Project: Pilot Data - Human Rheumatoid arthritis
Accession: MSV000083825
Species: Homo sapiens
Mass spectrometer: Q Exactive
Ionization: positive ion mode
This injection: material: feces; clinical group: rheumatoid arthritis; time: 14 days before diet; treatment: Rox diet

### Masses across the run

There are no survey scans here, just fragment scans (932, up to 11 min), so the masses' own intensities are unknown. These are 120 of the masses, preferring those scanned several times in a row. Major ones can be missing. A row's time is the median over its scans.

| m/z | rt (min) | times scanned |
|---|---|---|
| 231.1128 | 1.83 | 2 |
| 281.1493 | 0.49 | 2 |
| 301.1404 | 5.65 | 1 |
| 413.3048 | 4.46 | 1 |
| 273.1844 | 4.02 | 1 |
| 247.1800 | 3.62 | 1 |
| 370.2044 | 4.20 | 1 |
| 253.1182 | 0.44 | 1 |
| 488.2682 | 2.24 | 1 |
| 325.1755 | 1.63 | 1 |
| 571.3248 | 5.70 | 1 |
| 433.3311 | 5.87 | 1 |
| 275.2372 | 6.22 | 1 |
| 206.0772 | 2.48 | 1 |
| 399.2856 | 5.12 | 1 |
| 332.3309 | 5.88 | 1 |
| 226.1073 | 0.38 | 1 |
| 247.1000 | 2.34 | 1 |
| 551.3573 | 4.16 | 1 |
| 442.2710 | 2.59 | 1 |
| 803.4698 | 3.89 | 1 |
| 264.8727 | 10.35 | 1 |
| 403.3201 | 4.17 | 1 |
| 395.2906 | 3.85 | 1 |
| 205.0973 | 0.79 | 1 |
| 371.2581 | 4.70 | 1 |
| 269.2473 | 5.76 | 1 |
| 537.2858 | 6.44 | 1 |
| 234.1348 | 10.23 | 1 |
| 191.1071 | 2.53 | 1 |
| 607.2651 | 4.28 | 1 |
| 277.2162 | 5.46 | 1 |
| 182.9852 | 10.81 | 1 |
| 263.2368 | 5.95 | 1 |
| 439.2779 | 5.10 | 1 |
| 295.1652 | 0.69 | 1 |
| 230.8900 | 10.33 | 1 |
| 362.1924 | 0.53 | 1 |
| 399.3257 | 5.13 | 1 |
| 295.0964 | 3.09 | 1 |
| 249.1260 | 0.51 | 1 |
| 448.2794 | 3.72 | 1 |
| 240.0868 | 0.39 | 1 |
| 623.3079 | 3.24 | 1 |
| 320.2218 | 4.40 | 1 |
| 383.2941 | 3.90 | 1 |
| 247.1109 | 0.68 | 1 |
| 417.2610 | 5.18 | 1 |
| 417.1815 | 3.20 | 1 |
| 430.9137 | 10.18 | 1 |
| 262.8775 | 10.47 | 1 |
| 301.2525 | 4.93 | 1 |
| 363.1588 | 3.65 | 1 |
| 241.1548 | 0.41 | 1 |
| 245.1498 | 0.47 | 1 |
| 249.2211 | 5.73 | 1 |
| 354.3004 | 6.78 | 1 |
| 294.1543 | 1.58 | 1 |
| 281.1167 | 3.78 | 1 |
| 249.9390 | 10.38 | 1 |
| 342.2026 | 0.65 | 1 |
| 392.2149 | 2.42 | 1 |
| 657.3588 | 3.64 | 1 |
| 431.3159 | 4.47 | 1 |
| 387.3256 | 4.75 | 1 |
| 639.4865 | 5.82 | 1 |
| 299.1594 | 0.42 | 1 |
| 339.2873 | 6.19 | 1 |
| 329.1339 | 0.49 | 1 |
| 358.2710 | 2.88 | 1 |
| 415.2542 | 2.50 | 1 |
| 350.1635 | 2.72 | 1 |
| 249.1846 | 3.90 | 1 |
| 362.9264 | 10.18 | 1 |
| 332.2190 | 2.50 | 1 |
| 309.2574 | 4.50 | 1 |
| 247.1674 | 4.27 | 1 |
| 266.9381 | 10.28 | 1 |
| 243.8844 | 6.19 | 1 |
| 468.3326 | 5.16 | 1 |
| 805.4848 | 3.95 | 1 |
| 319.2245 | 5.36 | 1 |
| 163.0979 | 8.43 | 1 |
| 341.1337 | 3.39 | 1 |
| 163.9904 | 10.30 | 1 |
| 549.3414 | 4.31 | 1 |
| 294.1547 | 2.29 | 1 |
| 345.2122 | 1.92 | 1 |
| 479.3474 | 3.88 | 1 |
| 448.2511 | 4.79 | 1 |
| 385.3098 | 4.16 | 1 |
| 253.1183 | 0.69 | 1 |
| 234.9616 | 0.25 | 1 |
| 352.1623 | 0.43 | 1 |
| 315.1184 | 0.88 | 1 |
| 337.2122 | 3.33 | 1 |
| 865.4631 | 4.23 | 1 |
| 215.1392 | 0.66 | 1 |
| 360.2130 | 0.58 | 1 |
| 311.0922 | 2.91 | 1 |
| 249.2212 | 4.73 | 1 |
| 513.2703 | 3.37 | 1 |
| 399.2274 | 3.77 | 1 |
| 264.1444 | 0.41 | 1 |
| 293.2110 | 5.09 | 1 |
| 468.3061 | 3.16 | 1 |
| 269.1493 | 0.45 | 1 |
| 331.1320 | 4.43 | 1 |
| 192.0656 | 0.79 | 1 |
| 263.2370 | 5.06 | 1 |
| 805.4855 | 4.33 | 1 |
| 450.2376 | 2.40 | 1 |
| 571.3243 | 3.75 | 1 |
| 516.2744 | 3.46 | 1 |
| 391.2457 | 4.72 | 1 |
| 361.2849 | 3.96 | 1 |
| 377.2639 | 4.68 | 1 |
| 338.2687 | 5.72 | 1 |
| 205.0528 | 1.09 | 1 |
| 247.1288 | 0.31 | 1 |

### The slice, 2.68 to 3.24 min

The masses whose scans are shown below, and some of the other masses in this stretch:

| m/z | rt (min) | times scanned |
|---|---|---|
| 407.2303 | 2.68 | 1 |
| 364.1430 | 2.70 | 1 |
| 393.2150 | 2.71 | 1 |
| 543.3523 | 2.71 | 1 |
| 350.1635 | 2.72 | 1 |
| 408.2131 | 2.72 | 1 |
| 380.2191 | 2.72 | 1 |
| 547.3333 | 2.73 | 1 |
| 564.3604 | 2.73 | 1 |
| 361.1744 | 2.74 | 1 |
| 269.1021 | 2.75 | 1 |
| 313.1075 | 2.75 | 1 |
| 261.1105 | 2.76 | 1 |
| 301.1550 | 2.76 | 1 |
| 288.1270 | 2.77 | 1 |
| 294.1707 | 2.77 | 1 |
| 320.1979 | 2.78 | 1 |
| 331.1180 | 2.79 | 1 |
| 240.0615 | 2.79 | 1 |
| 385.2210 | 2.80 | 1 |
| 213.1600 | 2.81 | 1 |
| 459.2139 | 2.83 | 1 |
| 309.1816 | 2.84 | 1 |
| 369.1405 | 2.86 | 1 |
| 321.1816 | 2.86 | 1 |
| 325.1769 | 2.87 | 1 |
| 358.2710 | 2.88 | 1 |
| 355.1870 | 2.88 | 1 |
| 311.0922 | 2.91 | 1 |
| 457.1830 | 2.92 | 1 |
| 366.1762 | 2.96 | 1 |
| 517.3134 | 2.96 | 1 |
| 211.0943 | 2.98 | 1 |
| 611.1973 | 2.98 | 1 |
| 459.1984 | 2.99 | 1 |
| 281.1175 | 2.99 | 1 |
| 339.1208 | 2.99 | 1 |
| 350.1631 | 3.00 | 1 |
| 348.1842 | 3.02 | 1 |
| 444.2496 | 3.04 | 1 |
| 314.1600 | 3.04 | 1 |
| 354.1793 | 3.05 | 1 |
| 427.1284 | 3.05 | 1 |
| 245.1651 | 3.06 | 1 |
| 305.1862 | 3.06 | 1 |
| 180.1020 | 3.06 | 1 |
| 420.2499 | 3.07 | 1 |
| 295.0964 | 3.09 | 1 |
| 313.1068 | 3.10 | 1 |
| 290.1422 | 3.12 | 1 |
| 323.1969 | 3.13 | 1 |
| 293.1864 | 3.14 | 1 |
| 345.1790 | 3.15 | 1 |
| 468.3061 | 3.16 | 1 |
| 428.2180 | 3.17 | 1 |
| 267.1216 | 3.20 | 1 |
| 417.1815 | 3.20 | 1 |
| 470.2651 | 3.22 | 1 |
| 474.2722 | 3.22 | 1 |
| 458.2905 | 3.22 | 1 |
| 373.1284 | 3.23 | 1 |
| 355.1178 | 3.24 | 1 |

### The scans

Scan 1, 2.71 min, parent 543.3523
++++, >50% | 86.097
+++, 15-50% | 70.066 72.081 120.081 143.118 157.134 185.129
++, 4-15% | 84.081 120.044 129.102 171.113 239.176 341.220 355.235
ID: By mass alone: 171.113 C8H15N2O2+, 157.134 C8H17N2O+, 143.118 C7H15N2O+, 129.102 C6H13N2O+, 120.081 C8H10N+, 86.097 C5H12N+, 84.081 C5H10N+, 72.081 C4H10N+, 70.066 C4H8N+. Possible markers: 120.081 (phenylalanine immonium), 86.097 (leucine or isoleucine immonium), 70.066 (proline immonium).

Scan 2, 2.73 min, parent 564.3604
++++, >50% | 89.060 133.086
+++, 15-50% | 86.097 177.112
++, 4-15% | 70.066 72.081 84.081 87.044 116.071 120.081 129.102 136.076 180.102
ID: Composition C24H54NO13+; not identified further.
Peak formulas, by exact mass:
- 87.044 = C4H7O2+
- 89.060 = C4H9O2+
- 133.086 = C6H13O3+
- 177.112 = C8H17O4+
- 180.102 = C10H14NO2+

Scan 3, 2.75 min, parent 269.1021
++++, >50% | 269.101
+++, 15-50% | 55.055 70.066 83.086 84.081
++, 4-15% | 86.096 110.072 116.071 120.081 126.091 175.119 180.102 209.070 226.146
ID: By mass alone: 126.091 C7H12NO+, 120.081 C8H10N+, 116.071 C5H10NO2+, 86.096 C5H12N+, 84.081 C5H10N+, 83.086 C6H11+, 70.066 C4H8N+, 55.055 C4H7+. Possible markers: 120.081 (phenylalanine immonium), 86.096 (leucine or isoleucine immonium), 84.081 (lysine or pipecolate immonium).

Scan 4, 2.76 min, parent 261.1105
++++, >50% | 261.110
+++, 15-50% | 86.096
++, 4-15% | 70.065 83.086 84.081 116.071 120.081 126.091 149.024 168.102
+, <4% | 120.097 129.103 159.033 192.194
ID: By mass alone: 168.102 C9H14NO2+, 129.103 C6H13N2O+, 126.091 C7H12NO+, 120.081 C8H10N+, 116.071 C5H10NO2+, 86.096 C5H12N+, 84.081 C5H10N+, 83.086 C6H11+, 70.065 C4H8N+. Possible markers: 120.081 (phenylalanine immonium), 86.096 (leucine or isoleucine immonium), 84.081 (lysine or pipecolate immonium).

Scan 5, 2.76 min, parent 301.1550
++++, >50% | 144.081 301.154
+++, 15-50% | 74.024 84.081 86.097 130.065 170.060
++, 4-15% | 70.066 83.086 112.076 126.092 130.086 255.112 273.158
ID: Composition C17H21N2O3+; not identified further.
Peak formulas, by exact mass:
- 70.066 = C4H8N+
- 74.024 = C2H4NO2+
- 83.086 = C6H11+
- 84.081 = C5H10N+
- 86.097 = C5H12N+
- 112.076 = C6H10NO+
- 126.092 = C7H12NO+
- 130.065 = C9H8N+
- 130.086 = C6H12NO2+
- 144.081 = C10H10N+
- 170.060 = C11H8NO+
- 255.112 = C15H15N2O2+ loss of C2H6O
- 301.154 = precursor

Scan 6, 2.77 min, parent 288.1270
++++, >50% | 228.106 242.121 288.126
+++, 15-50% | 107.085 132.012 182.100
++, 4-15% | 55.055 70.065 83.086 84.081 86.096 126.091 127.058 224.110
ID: Likely formula C13H21NO4S ([M+H]+, ion C13H22NO4S+).
Peak formulas, by exact mass:
- 55.055 = C4H7+
- 70.065 = C4H8N+
- 83.086 = C6H11+
- 84.081 = C5H10N+
- 86.096 = C5H12N+
- 107.085 = C8H11+
- 126.091 = C7H12NO+
- 127.058 = C7H11S+
- 132.012 = C4H6NO2S+
- 182.100 = C10H16NS+
- 224.110 = C12H18NOS+ loss of CH2O2 + H2O
- 228.106 = C11H18NO2S+ loss of C2H4O2
- 242.121 = C12H20NO2S+ loss of CH2O2
- 288.126 = precursor

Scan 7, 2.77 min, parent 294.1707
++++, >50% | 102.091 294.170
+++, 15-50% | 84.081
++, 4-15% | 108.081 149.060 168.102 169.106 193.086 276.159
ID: Composition C16H24NO4+; not identified further.
Peak formulas, by exact mass:
- 84.081 = C5H10N+
- 102.091 = C5H12NO+
- 108.081 = C7H10N+
- 149.060 = C9H9O2+
- 168.102 = C9H14NO2+
- 193.086 = C11H13O3+
- 276.159 = C16H22NO3+ loss of H2O
- 294.170 = precursor

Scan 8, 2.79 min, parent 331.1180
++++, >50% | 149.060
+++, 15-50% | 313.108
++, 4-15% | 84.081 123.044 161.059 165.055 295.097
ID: Likely formula C18H18O6 ([M+H]+, ion C18H19O6+). Class: Furanoid lignans.
Ranked candidates for C18H18O6 [M+H]+:
- 0.13 3,4-bis[(3,4-dihydroxyphenyl)methyl]oxolan-2-one, O=C1OCC(Cc2ccc(O)c(O)c2)C1Cc1ccc(O)c(O)c1
- 0.06 O=C1OCC(Cc2cc(O)cc(O)c2)C1Cc1cc(O)cc(O)c1 (in silico)
- 0.81 none of these
Peak formulas, by exact mass:
- 123.044 = C7H7O2+
- 149.060 = C9H9O2+
- 161.059 = C10H9O2+
- 165.055 = C9H9O3+
- 295.097 = C18H15O4+ loss of 2 H2O
- 313.108 = C18H17O5+ loss of H2O

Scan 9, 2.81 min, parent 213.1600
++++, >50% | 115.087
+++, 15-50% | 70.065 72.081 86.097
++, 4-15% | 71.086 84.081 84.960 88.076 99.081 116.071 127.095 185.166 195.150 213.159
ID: Composition C11H21N2O2+; not identified further. Class: Carboxylic acids and derivatives.
Peak formulas, by exact mass:
- 70.065 = C4H8N+
- 71.086 = C5H11+
- 72.081 = C4H10N+
- 84.081 = C5H10N+
- 86.097 = C5H12N+
- 88.076 = C4H10NO+
- 99.081 = C6H11O+
- 115.087 = C5H11N2O+ loss of C6H10O
- 116.071 = C5H10NO2+ loss of C6H11N
- 185.166 = C10H21N2O+ loss of CO
- 213.159 = precursor

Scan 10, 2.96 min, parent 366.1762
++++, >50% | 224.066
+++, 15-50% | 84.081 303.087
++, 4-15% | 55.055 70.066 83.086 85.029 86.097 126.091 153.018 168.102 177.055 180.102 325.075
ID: By mass alone: 126.091 C7H12NO+, 86.097 C5H12N+, 85.029 C4H5O2+, 84.081 C5H10N+, 83.086 C6H11+, 70.066 C4H8N+, 55.055 C4H7+. Possible markers: 84.081 (lysine or pipecolate immonium).

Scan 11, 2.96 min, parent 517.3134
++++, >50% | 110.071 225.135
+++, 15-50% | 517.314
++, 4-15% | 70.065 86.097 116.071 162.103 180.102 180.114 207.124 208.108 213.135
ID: Ranked ion formulas (unconfirmed): C26H41N6O5+ 0.11. By mass alone: 162.103 C9H12N3+, 116.071 C5H10NO2+, 110.071 C5H8N3+, 86.097 C5H12N+, 70.065 C4H8N+. Possible markers: 110.071 (histidine immonium).

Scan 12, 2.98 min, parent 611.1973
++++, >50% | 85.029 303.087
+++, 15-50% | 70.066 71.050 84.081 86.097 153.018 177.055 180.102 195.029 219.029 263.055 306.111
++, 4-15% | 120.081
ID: By mass alone: 120.081 C8H10N+, 86.097 C5H12N+, 85.029 C4H5O2+, 84.081 C5H10N+, 71.050 C4H7O+, 70.066 C4H8N+. Possible markers: 86.097 (leucine or isoleucine immonium), 84.081 (lysine or pipecolate immonium), 70.066 (proline immonium).

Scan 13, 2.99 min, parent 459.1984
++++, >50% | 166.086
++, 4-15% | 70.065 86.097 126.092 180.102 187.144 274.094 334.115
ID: Best formula C21H26N6O6 as [M+H]+; not identified further.
Peak formulas, by exact mass:
- 70.065 = C4H8N+
- 86.097 = C5H12N+
- 126.092 = C7H12NO+
- 166.086 = C9H12NO2+
- 180.102 = C10H14NO2+
- 187.144 = C9H19N2O2+
- 274.094 = C12H12N5O3+
- 334.115 = C14H16N5O5+

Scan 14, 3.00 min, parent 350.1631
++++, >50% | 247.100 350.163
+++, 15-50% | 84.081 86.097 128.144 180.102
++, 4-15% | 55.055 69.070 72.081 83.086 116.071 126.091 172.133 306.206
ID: Likely formula C18H24ClN3O2 ([M+H]+, ion C18H25ClN3O2+).
Ranked candidates for C18H24ClN3O2 [M+H]+:
- 0.17 CCN(CCCC(C)Nc1ccnc2cc(Cl)ccc12)CC(=O)O (in silico)
- 0.03 CC(=O)OCCNCCCC(C)Nc1ccnc2cc(Cl)ccc12 (in silico)
- 0.03 CCN(CCCC(C)Nc1ccnc2cccc(Cl)c12)CC(=O)O (in silico)
- 0.77 none of these
Peak formulas, by exact mass:
- 55.055 = C4H7+
- 69.070 = C5H9+
- 72.081 = C4H10N+
- 83.086 = C6H11+
- 84.081 = C5H10N+
- 86.097 = C5H12N+
- 116.071 = C5H10NO2+
- 126.091 = C7H12NO+
- 128.144 = C8H18N+
- 172.133 = C9H18NO2+
- 180.102 = C10H14NO2+
- 247.100 = C14H16ClN2+
- 350.163 = precursor

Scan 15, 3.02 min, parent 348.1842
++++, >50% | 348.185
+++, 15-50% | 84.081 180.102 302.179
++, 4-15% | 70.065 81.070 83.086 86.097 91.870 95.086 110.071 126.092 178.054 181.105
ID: Neutral losses: CH2O2 to 302.179. By mass alone: 126.092 C7H12NO+, 110.071 C5H8N3+, 95.086 C7H11+, 86.097 C5H12N+, 84.081 C5H10N+, 83.086 C6H11+, 81.070 C6H9+, 70.065 C4H8N+. Possible markers: 110.071 (histidine immonium), 86.097 (leucine or isoleucine immonium), 84.081 (lysine or pipecolate immonium).

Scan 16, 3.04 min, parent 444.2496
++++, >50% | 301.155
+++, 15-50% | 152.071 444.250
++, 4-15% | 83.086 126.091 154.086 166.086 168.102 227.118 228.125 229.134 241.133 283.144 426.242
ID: Likely formula C24H33N3O5 ([M+H]+, ion C24H34N3O5+).
Peak formulas, by exact mass:
- 83.086 = C6H11+
- 126.091 = C7H12NO+
- 152.071 = C8H10NO2+
- 154.086 = C8H12NO2+
- 166.086 = C9H12NO2+
- 168.102 = C9H14NO2+
- 227.118 = C14H15N2O+
- 229.134 = C14H17N2O+
- 241.133 = C15H17N2O+
- 283.144 = C17H19N2O2+
- 301.155 = C17H21N2O3+
- 444.250 = precursor

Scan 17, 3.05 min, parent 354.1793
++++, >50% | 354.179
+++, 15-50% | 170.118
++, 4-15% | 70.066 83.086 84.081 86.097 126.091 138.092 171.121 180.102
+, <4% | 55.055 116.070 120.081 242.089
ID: By mass alone: 170.118 C9H16NO2+, 138.092 C8H12NO+, 126.091 C7H12NO+, 120.081 C8H10N+, 116.070 C5H10NO2+, 86.097 C5H12N+, 84.081 C5H10N+, 83.086 C6H11+, 70.066 C4H8N+, 55.055 C4H7+. Possible markers: 120.081 (phenylalanine immonium), 86.097 (leucine or isoleucine immonium), 84.081 (lysine or pipecolate immonium).

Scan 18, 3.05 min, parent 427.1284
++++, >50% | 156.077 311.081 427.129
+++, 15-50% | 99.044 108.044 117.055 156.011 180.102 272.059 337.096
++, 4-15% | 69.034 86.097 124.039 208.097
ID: Likely formula C17H22N4O7S ([M+H]+, ion C17H23N4O7S+). Class: Benzene and substituted derivatives.
Ranked candidates for C17H22N4O7S [M+H]+:
- 0.12 COc1cc(NS(=O)(=O)c2ccc(NC3CC(O)C(CO)O3)cc2)nc(OC)n1 (in silico)
- 0.88 none of these
Peak formulas, by exact mass:
- 69.034 = C4H5O+
- 86.097 = C5H12N+
- 99.044 = C5H7O2+
- 108.044 = C6H6NO+
- 117.055 = C5H9O3+
- 124.039 = C6H6NO2+
- 156.011 = C6H6NO2S+
- 156.077 = C6H10N3O2+
- 180.102 = C10H14NO2+
- 208.097 = C11H14NO3+
- 272.059 = C11H14NO5S+
- 311.081 = C12H15N4O4S+
- 337.096 = C14H17N4O4S+ loss of C3H6O3
- 427.129 = precursor

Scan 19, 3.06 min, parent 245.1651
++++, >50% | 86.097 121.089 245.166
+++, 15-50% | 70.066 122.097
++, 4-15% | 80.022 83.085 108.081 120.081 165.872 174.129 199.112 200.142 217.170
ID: Tentative composition C15H21N2O+.
Peak formulas, by exact mass:
- 70.066 = C4H8N+
- 83.085 = C6H11+
- 86.097 = C5H12N+
- 108.081 = C7H10N+
- 120.081 = C8H10N+
- 121.089 = C8H11N+•
- 122.097 = C8H12N+
- 174.129 = C12H16N+ loss of C3H5NO
- 199.112 = C14H15O+ loss of CH6N2
- 217.170 = C14H21N2+ loss of CO
- 245.166 = precursor

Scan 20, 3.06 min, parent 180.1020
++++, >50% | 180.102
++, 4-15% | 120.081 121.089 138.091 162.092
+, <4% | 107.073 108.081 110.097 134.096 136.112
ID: Composition C10H14NO2+; not identified further.
Peak formulas, by exact mass:
- 108.081 = C7H10N+ loss of C3H4O2
- 110.097 = C7H12N+ loss of C3H2O2
- 120.081 = C8H10N+ loss of C2H4O2
- 121.089 = C8H11N+•
- 134.096 = C9H12N+ loss of CH2O2
- 136.112 = C9H14N+ loss of CO2
- 138.091 = C8H12NO+ loss of C2H2O
- 162.092 = C10H12NO+ loss of H2O
- 180.102 = precursor

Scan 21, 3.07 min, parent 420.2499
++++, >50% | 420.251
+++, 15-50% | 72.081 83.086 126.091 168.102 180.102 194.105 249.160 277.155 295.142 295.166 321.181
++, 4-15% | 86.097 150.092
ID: Composition C22H34N3O5+; not identified further.
Peak formulas, by exact mass:
- 72.081 = C4H10N+
- 83.086 = C6H11+
- 86.097 = C5H12N+
- 126.091 = C7H12NO+
- 150.092 = C9H12NO+
- 168.102 = C9H14NO2+
- 180.102 = C10H14NO2+
- 194.105 = C10H14N2O2+•
- 249.160 = C14H21N2O2+
- 277.155 = C15H21N2O3+
- 295.142 = C15H21NO5+•
- 295.166 = C15H23N2O4+
- 321.181 = C17H25N2O4+ loss of C5H9NO
- 420.251 = precursor

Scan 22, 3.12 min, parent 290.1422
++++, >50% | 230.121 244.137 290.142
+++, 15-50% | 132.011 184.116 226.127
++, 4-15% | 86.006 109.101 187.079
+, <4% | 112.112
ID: Likely formula C13H23NO4S ([M+H]+, ion C13H24NO4S+).
Peak formulas, by exact mass:
- 86.006 = C3H4NS+
- 109.101 = C8H13+
- 112.112 = C7H14N+
- 132.011 = C4H6NO2S+
- 184.116 = C10H18NS+
- 187.079 = C9H15O2S+
- 226.127 = C12H20NOS+ loss of CH2O2 + H2O
- 230.121 = C11H20NO2S+ loss of C2H4O2
- 244.137 = C12H22NO2S+ loss of CH2O2
- 290.142 = precursor

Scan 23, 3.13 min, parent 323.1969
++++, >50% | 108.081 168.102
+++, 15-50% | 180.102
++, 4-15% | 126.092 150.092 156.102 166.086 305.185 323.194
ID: Tentative composition C17H27N2O4+.
Peak formulas, by exact mass:
- 108.081 = C7H10N+
- 126.092 = C7H12NO+
- 150.092 = C9H12NO+
- 156.102 = C8H14NO2+
- 166.086 = C9H12NO2+
- 168.102 = C9H14NO2+
- 180.102 = C10H14NO2+
- 305.185 = C17H25N2O3+ loss of H2O
- 323.194 = precursor

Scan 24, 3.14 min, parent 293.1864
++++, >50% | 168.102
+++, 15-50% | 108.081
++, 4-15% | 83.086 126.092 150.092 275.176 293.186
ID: Composition C16H25N2O3+; not identified further.
Peak formulas, by exact mass:
- 83.086 = C6H11+
- 108.081 = C7H10N+
- 126.092 = C7H12NO+
- 150.092 = C9H12NO+
- 168.102 = C9H14NO2+
- 275.176 = C16H23N2O2+ loss of H2O
- 293.186 = precursor

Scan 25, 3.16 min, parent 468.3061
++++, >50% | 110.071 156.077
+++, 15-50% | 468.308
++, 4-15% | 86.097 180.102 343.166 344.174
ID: Likely formula C24H41N3O6 ([M+H]+, ion C24H42N3O6+).
Peak formulas, by exact mass:
- 86.097 = C5H12N+
- 110.071 = C5H8N3+
- 156.077 = C6H10N3O2+
- 180.102 = C10H14NO2+
- 468.308 = precursor

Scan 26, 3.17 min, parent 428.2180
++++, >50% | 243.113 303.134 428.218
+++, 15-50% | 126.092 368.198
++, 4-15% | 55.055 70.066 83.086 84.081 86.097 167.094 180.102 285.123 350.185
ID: Ion C23H30N3O5+; neutral C23H29N3O5, RDBE 11; structure open.
Peak formulas, by exact mass:
- 55.055 = C4H7+
- 70.066 = C4H8N+
- 83.086 = C6H11+
- 84.081 = C5H10N+
- 86.097 = C5H12N+
- 126.092 = C7H12NO+
- 167.094 = C9H13NO2+•
- 180.102 = C10H14NO2+
- 243.113 = C14H15N2O2+
- 285.123 = C16H17N2O3+
- 303.134 = C16H19N2O4+
- 350.185 = C21H24N3O2+ loss of C2H6O3
- 428.218 = precursor

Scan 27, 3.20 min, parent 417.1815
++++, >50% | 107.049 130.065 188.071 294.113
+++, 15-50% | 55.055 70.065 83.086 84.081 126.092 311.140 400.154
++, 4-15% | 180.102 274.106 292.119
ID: Likely formula C25H24N2O4 ([M+H]+, ion C25H25N2O4+).
Peak formulas, by exact mass:
- 55.055 = C4H7+
- 70.065 = C4H8N+
- 83.086 = C6H11+
- 84.081 = C5H10N+
- 107.049 = C7H7O+
- 126.092 = C7H12NO+
- 130.065 = C9H8N+
- 180.102 = C10H14NO2+
- 188.071 = C11H10NO2+
- 294.113 = C18H16NO3+
- 311.140 = C18H19N2O3+
- 400.154 = C25H22NO4+ loss of NH3

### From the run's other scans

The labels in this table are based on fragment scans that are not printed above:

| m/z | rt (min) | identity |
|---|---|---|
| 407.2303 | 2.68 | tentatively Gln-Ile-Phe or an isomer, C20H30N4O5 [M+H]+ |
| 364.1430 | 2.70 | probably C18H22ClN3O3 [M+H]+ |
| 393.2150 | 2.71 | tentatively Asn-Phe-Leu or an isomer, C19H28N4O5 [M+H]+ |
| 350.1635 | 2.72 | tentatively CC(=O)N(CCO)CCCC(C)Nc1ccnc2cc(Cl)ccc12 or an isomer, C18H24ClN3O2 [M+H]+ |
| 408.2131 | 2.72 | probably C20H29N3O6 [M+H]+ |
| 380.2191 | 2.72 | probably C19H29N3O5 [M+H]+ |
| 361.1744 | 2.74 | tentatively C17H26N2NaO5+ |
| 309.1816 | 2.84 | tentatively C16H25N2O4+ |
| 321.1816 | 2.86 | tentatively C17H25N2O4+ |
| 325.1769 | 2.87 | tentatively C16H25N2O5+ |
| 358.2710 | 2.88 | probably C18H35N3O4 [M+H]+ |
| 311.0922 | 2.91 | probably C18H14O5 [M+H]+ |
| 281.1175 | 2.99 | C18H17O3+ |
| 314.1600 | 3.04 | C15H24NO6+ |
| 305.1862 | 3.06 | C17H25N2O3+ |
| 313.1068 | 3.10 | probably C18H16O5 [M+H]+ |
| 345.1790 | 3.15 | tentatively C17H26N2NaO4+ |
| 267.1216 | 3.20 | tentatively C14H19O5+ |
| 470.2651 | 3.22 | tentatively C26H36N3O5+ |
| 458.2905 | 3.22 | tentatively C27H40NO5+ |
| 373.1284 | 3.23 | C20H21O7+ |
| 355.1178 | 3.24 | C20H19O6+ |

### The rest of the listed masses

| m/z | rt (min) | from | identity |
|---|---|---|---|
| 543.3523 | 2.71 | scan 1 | unknown |
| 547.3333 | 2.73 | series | likely a PEG-type polymer or detergent, in a series with steps of C2H4O |
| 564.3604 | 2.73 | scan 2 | C24H54NO13+ |
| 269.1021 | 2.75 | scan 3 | unknown |
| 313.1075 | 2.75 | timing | probably [M+H-H2O]+ of the molecule that gives 331.1180 (C18H18O6) |
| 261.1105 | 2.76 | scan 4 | unknown |
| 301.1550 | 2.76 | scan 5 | C17H21N2O3+ |
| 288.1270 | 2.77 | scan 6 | probably C13H21NO4S [M+H]+ |
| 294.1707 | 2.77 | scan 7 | C16H24NO4+ |
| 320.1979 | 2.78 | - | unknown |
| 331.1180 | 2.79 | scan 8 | probably C18H18O6 [M+H]+ |
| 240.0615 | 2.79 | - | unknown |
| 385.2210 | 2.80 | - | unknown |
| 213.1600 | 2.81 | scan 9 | C11H21N2O2+ |
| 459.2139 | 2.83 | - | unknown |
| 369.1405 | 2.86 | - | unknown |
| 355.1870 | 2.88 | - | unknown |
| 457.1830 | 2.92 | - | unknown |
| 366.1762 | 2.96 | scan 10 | unknown |
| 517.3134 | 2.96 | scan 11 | unknown |
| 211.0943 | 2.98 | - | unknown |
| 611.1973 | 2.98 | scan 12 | unknown |
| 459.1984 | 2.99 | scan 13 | probably C21H26N6O6 [M+H]+ |
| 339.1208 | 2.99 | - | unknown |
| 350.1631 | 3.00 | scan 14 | probably C18H24ClN3O2 [M+H]+ |
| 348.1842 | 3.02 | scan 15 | unknown |
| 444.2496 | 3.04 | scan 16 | probably C24H33N3O5 [M+H]+ |
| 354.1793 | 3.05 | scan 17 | unknown |
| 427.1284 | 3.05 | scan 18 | probably C17H22N4O7S [M+H]+ |
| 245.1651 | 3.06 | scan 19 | tentatively C15H21N2O+ |
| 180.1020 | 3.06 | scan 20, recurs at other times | C10H14NO2+ (perhaps background, or a peak's tail) |
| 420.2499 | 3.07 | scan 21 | C22H34N3O5+ |
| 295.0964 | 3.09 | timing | probably [M+H-H2O]+ of the molecule that gives 313.1068 (C18H16O5) |
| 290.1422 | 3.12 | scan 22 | probably C13H23NO4S [M+H]+ |
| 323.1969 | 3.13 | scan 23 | tentatively C17H27N2O4+ |
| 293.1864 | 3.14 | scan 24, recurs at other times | C16H25N2O3+ (perhaps background, or a peak's tail) |
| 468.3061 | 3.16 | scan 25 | probably C24H41N3O6 [M+H]+ |
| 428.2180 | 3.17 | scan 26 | C23H30N3O5+ |
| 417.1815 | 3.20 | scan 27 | probably C25H24N2O4 [M+H]+ |
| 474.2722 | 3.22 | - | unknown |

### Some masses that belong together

- At 2.79 min, 2 masses probably come from one molecule, C18H18O6: 331.1180 [M+H]+ and 313.1075 [M+H-H2O]+.
- At 3.10 min, 2 masses probably come from one molecule, C18H16O5: 313.1068 [M+H]+ and 295.0964 [M+H-H2O]+.